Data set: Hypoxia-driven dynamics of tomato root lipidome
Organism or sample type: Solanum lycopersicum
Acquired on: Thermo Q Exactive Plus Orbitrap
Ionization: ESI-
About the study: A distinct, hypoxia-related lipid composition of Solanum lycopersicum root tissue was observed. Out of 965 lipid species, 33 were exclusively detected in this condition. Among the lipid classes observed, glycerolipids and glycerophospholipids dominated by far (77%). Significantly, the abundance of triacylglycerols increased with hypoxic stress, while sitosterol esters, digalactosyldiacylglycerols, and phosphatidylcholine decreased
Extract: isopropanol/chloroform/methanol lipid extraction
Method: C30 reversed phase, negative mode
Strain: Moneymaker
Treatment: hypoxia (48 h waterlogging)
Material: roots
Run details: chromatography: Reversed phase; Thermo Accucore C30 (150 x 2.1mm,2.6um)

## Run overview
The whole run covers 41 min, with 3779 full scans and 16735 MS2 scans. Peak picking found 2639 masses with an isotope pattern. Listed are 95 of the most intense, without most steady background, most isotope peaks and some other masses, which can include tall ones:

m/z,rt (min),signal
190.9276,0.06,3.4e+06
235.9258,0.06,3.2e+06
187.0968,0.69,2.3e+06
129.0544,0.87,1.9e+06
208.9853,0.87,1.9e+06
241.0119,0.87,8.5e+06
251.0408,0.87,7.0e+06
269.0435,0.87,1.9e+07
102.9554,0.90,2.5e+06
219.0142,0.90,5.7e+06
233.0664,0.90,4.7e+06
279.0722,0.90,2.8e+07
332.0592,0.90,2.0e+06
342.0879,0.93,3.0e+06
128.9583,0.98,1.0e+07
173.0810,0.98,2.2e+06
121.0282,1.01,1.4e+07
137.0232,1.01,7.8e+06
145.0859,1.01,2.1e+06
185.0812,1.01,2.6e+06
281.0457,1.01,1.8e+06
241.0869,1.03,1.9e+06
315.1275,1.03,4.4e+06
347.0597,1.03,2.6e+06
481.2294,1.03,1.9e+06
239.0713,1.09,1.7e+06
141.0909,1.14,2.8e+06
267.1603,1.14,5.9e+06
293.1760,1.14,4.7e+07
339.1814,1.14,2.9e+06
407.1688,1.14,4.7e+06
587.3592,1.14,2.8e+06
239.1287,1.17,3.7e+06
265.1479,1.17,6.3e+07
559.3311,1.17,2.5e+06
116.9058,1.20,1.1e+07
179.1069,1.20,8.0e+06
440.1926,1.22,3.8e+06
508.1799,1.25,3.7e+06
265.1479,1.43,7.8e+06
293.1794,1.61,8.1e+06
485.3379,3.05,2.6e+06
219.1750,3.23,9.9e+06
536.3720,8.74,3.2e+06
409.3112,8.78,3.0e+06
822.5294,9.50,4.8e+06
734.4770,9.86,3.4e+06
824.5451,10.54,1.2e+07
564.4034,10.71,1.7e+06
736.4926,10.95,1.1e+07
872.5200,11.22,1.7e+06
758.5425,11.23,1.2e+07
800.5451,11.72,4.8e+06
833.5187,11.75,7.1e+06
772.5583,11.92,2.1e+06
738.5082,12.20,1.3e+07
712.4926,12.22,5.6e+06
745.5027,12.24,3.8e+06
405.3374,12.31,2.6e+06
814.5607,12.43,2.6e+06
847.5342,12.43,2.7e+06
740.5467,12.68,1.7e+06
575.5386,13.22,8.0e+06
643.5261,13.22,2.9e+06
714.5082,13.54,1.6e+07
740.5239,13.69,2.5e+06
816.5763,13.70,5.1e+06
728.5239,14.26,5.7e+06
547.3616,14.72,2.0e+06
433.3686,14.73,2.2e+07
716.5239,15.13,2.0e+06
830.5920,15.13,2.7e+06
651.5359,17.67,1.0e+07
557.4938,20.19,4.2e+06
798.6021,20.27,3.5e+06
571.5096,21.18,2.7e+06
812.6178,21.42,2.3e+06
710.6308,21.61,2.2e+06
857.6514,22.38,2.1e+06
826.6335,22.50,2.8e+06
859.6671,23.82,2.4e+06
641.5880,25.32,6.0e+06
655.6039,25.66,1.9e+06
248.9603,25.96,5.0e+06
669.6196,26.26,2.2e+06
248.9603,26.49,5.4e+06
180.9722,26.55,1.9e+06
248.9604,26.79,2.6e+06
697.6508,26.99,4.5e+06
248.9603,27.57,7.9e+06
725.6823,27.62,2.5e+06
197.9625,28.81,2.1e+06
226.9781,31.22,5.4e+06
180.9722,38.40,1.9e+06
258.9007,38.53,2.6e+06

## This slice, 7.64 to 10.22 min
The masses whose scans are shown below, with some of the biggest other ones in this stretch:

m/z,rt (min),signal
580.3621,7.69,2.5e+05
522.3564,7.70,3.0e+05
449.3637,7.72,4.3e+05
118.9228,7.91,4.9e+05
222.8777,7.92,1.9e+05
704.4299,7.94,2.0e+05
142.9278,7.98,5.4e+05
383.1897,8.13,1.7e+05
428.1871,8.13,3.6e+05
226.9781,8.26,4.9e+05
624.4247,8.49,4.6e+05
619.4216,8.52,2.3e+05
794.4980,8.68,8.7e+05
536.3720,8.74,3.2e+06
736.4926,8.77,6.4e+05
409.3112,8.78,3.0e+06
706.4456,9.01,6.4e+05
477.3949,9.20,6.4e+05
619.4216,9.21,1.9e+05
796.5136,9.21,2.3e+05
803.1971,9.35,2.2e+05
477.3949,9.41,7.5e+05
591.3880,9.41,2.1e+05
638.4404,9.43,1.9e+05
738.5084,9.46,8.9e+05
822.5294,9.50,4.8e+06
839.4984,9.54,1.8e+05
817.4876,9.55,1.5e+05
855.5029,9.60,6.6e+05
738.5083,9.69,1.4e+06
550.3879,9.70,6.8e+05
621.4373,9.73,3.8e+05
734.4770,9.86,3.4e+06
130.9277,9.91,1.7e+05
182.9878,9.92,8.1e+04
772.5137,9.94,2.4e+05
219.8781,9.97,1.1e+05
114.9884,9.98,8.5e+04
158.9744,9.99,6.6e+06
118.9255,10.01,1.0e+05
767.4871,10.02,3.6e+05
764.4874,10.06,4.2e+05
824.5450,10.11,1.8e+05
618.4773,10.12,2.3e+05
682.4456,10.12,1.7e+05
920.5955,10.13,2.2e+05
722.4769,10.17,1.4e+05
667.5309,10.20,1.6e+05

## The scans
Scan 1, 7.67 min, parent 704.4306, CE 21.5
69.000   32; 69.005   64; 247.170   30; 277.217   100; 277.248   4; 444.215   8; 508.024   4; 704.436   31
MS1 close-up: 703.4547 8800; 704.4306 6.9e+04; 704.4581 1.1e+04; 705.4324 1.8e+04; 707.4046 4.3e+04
Tentatively the lipid PE 34:7 (C39H64NO8P, [M-H]-). This scan alone may not settle the call.
Peak formulas, by exact mass:
  247.170 = C16H23O2-
  277.217 = C18H29O2-
  444.215 = C21H35NO7P-
  704.436 = C39H63NO8P- (precursor)

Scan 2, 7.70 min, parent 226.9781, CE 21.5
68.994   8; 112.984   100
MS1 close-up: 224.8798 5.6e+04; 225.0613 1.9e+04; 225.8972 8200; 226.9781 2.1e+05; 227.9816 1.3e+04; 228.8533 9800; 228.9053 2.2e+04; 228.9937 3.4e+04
Likely inorganic or metal-containing ion.

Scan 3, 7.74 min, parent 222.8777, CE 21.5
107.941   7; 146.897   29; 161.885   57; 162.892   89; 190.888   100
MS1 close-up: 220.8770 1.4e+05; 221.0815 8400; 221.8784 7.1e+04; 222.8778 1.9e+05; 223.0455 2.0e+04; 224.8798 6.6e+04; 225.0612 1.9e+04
Likely inorganic or metal-containing ion.

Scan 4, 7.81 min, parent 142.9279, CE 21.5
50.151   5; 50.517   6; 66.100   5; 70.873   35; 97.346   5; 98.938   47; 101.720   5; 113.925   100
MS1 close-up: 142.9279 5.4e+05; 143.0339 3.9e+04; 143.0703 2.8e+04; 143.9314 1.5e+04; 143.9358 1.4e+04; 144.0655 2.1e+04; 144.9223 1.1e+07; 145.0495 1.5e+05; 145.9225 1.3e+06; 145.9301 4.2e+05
Likely inorganic or metal-containing ion. This scan alone may not settle the call.

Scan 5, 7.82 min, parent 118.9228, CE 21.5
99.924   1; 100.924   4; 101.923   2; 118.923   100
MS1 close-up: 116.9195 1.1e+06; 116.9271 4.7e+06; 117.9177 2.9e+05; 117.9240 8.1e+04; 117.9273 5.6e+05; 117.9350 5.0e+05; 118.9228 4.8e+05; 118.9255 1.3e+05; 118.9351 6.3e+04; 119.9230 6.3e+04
Likely inorganic or metal-containing ion.

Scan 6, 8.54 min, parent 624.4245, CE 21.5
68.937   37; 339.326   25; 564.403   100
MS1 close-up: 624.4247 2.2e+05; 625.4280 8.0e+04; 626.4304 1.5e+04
Level 3: LPC 22:0 | C30H62NO7P | [M+HCOO]-. Branching and the place of the chain on the backbone are not determined.
Peak formulas, by exact mass:
  339.326 = C22H43O2-
  564.403 = C29H59NO7P- (C2H4O2 lost)

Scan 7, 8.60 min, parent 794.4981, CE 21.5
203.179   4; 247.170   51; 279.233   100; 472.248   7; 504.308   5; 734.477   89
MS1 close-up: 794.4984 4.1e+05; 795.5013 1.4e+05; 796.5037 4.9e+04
PC 16:4_18:2, C42H72NO8P, [M+HCOO]-; phosphatidylcholine by its class-specific fragments. Chain lengths come from the fragments; sn-positions and double-bond positions are open.
Peak formulas, by exact mass:
  247.170 = C16H23O2-
  279.233 = C18H31O2-
  472.248 = C23H39NO7P-
  734.477 = C41H69NO8P- (C2H4O2 lost)

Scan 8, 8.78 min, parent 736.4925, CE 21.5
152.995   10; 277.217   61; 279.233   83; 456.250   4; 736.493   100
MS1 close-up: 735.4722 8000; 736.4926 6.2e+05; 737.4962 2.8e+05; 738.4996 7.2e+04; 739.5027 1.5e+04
Likely formula C41H72NO8P ([M-H]-, ion C41H71NO8P-). Likely class: Glycerophospholipids.
Peak formulas, by exact mass:
  152.995 = C3H6O5P-
  277.217 = C18H29O2-
  279.233 = C18H31O2-
  736.493 = C41H71NO8P- (precursor)

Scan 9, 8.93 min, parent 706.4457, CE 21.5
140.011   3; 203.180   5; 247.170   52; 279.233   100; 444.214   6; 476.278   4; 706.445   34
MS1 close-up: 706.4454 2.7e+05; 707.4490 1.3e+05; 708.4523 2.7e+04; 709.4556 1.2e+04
The fragments point to phosphatidylethanolamine: PE 16:4_18:2, C39H66NO8P, [M-H]-. Double-bond positions are not determined.
Peak formulas, by exact mass:
  203.180 = C15H23-
  247.170 = C16H23O2-
  279.233 = C18H31O2-
  706.445 = C39H65NO8P- (precursor)

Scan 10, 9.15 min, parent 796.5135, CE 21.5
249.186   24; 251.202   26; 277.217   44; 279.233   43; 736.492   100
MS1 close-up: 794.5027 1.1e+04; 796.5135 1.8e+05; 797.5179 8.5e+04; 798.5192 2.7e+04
Lipid: PC 34:5 (C42H74NO8P, [M+HCOO]-). Sum composition; the individual chains are not resolved.
Peak formulas, by exact mass:
  249.186 = C16H25O2-
  251.202 = C16H27O2-
  277.217 = C18H29O2-
  279.233 = C18H31O2-
  736.492 = C41H71NO8P- (C2H4O2 lost)

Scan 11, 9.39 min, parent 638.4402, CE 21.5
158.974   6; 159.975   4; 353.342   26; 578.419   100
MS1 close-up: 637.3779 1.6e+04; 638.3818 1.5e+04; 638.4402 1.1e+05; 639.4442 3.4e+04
lysophosphatidylcholine; LPC 23:0; C31H64NO7P; [M+HCOO]-. The spectrum gives chain length, not branching or attachment site.
Peak formulas, by exact mass:
  353.342 = C23H45O2-
  578.419 = C30H61NO7P- (C2H4O2 lost)

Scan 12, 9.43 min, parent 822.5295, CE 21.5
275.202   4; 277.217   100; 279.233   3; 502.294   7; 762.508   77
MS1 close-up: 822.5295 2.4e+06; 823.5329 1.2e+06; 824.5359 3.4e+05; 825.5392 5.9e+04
[M+HCOO]- of PC 18:3_18:3, C44H76NO8P (rule-based lipid annotation).
Peak formulas, by exact mass:
  277.217 = C18H29O2-
  502.294 = C25H45NO7P-
  762.508 = C43H73NO8P- (C2H4O2 lost)

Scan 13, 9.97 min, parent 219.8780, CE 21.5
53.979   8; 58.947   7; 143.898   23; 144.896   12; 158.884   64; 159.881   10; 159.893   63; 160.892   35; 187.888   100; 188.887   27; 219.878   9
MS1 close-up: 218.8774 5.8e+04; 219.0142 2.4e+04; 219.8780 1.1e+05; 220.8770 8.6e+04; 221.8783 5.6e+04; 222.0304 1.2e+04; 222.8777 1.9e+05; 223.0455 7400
Likely inorganic or metal-containing ion.

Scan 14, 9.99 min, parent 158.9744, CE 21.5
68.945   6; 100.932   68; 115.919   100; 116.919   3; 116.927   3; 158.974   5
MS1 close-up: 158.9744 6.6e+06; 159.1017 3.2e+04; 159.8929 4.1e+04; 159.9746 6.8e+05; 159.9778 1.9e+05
Likely inorganic or metal-containing ion.

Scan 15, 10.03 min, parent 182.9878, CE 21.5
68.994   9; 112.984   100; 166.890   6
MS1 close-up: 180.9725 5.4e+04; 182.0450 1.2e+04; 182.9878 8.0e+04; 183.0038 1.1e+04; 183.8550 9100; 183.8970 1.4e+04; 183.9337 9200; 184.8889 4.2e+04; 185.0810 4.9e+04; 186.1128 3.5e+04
Likely inorganic or metal-containing ion. This scan alone may not settle the call.

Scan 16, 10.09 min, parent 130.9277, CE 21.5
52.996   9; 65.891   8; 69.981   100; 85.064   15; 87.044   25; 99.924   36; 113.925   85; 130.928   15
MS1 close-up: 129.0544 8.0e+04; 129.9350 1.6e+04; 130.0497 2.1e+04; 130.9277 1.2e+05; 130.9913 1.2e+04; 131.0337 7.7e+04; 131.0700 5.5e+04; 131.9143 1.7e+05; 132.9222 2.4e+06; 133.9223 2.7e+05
Likely inorganic or metal-containing ion. The spectrum may be mixed.

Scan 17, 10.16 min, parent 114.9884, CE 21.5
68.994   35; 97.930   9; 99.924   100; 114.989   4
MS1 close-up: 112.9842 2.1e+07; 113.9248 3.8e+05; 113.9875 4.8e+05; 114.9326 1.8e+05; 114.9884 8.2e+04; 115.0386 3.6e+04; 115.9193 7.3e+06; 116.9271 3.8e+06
Likely inorganic or metal-containing ion. This scan alone may not settle the call. The spectrum may be mixed.

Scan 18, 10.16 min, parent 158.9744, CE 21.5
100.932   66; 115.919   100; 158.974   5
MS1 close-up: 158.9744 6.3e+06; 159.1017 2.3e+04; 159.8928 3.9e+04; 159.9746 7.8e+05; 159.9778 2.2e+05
Likely inorganic or metal-containing ion.

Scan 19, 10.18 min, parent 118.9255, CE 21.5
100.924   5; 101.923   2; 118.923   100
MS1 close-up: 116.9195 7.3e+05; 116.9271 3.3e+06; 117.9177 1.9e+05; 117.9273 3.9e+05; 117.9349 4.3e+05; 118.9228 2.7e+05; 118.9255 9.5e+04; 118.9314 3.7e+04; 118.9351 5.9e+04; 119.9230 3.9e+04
Likely inorganic or metal-containing ion. This scan alone may not settle the call.

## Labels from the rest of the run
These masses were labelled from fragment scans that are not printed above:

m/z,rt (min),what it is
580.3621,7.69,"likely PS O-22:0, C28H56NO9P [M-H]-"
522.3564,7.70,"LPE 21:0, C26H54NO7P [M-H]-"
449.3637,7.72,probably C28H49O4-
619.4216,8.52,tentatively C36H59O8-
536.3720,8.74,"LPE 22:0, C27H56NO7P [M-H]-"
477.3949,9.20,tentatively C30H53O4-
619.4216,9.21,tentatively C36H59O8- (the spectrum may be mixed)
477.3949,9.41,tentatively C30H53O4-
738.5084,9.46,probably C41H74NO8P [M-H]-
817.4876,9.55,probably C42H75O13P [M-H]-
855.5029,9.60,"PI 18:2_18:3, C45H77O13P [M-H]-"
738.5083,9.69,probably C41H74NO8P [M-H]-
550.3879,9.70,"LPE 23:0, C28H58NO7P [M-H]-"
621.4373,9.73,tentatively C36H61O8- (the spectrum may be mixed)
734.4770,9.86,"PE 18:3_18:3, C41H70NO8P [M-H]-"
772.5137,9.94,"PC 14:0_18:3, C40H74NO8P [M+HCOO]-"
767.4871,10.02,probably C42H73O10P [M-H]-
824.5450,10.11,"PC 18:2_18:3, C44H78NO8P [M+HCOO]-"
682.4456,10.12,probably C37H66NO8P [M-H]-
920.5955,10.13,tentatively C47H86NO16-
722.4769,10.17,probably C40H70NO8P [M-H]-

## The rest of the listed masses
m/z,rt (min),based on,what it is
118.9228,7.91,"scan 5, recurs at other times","probably an inorganic or metal-containing ion (perhaps background, or a peak's tail)"
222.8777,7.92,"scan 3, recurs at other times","probably an inorganic or metal-containing ion (perhaps background, or a peak's tail)"
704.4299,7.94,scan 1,"tentatively PE 34:7, C39H64NO8P [M-H]-"
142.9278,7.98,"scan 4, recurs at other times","probably an inorganic or metal-containing ion (perhaps background, or a peak's tail)"
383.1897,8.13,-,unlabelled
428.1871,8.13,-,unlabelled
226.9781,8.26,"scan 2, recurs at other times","probably an inorganic or metal-containing ion (perhaps background, or a peak's tail)"
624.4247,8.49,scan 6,"LPC 22:0, C30H62NO7P [M+HCOO]-"
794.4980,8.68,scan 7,"PC 16:4_18:2, C42H72NO8P [M+HCOO]-"
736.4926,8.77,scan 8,probably C41H72NO8P [M-H]-
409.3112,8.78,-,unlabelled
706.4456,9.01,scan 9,"PE 16:4_18:2, C39H66NO8P [M-H]-"
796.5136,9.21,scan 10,"PC 34:5, C42H74NO8P [M+HCOO]-"
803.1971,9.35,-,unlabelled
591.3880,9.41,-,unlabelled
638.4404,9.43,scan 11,"LPC 23:0, C31H64NO7P [M+HCOO]-"
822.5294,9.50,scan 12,"PC 18:3_18:3, C44H76NO8P [M+HCOO]-"
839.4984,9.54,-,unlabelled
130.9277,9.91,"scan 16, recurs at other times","probably an inorganic or metal-containing ion (perhaps background, or a peak's tail)"
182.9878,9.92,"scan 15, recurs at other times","probably an inorganic or metal-containing ion (perhaps background, or a peak's tail)"
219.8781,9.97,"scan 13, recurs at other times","probably an inorganic or metal-containing ion (perhaps background, or a peak's tail)"
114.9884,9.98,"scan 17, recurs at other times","probably an inorganic or metal-containing ion (perhaps background, or a peak's tail)"
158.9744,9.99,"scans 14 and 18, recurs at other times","probably an inorganic or metal-containing ion (perhaps background, or a peak's tail)"
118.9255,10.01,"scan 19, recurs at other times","probably an inorganic or metal-containing ion (perhaps background, or a peak's tail)"
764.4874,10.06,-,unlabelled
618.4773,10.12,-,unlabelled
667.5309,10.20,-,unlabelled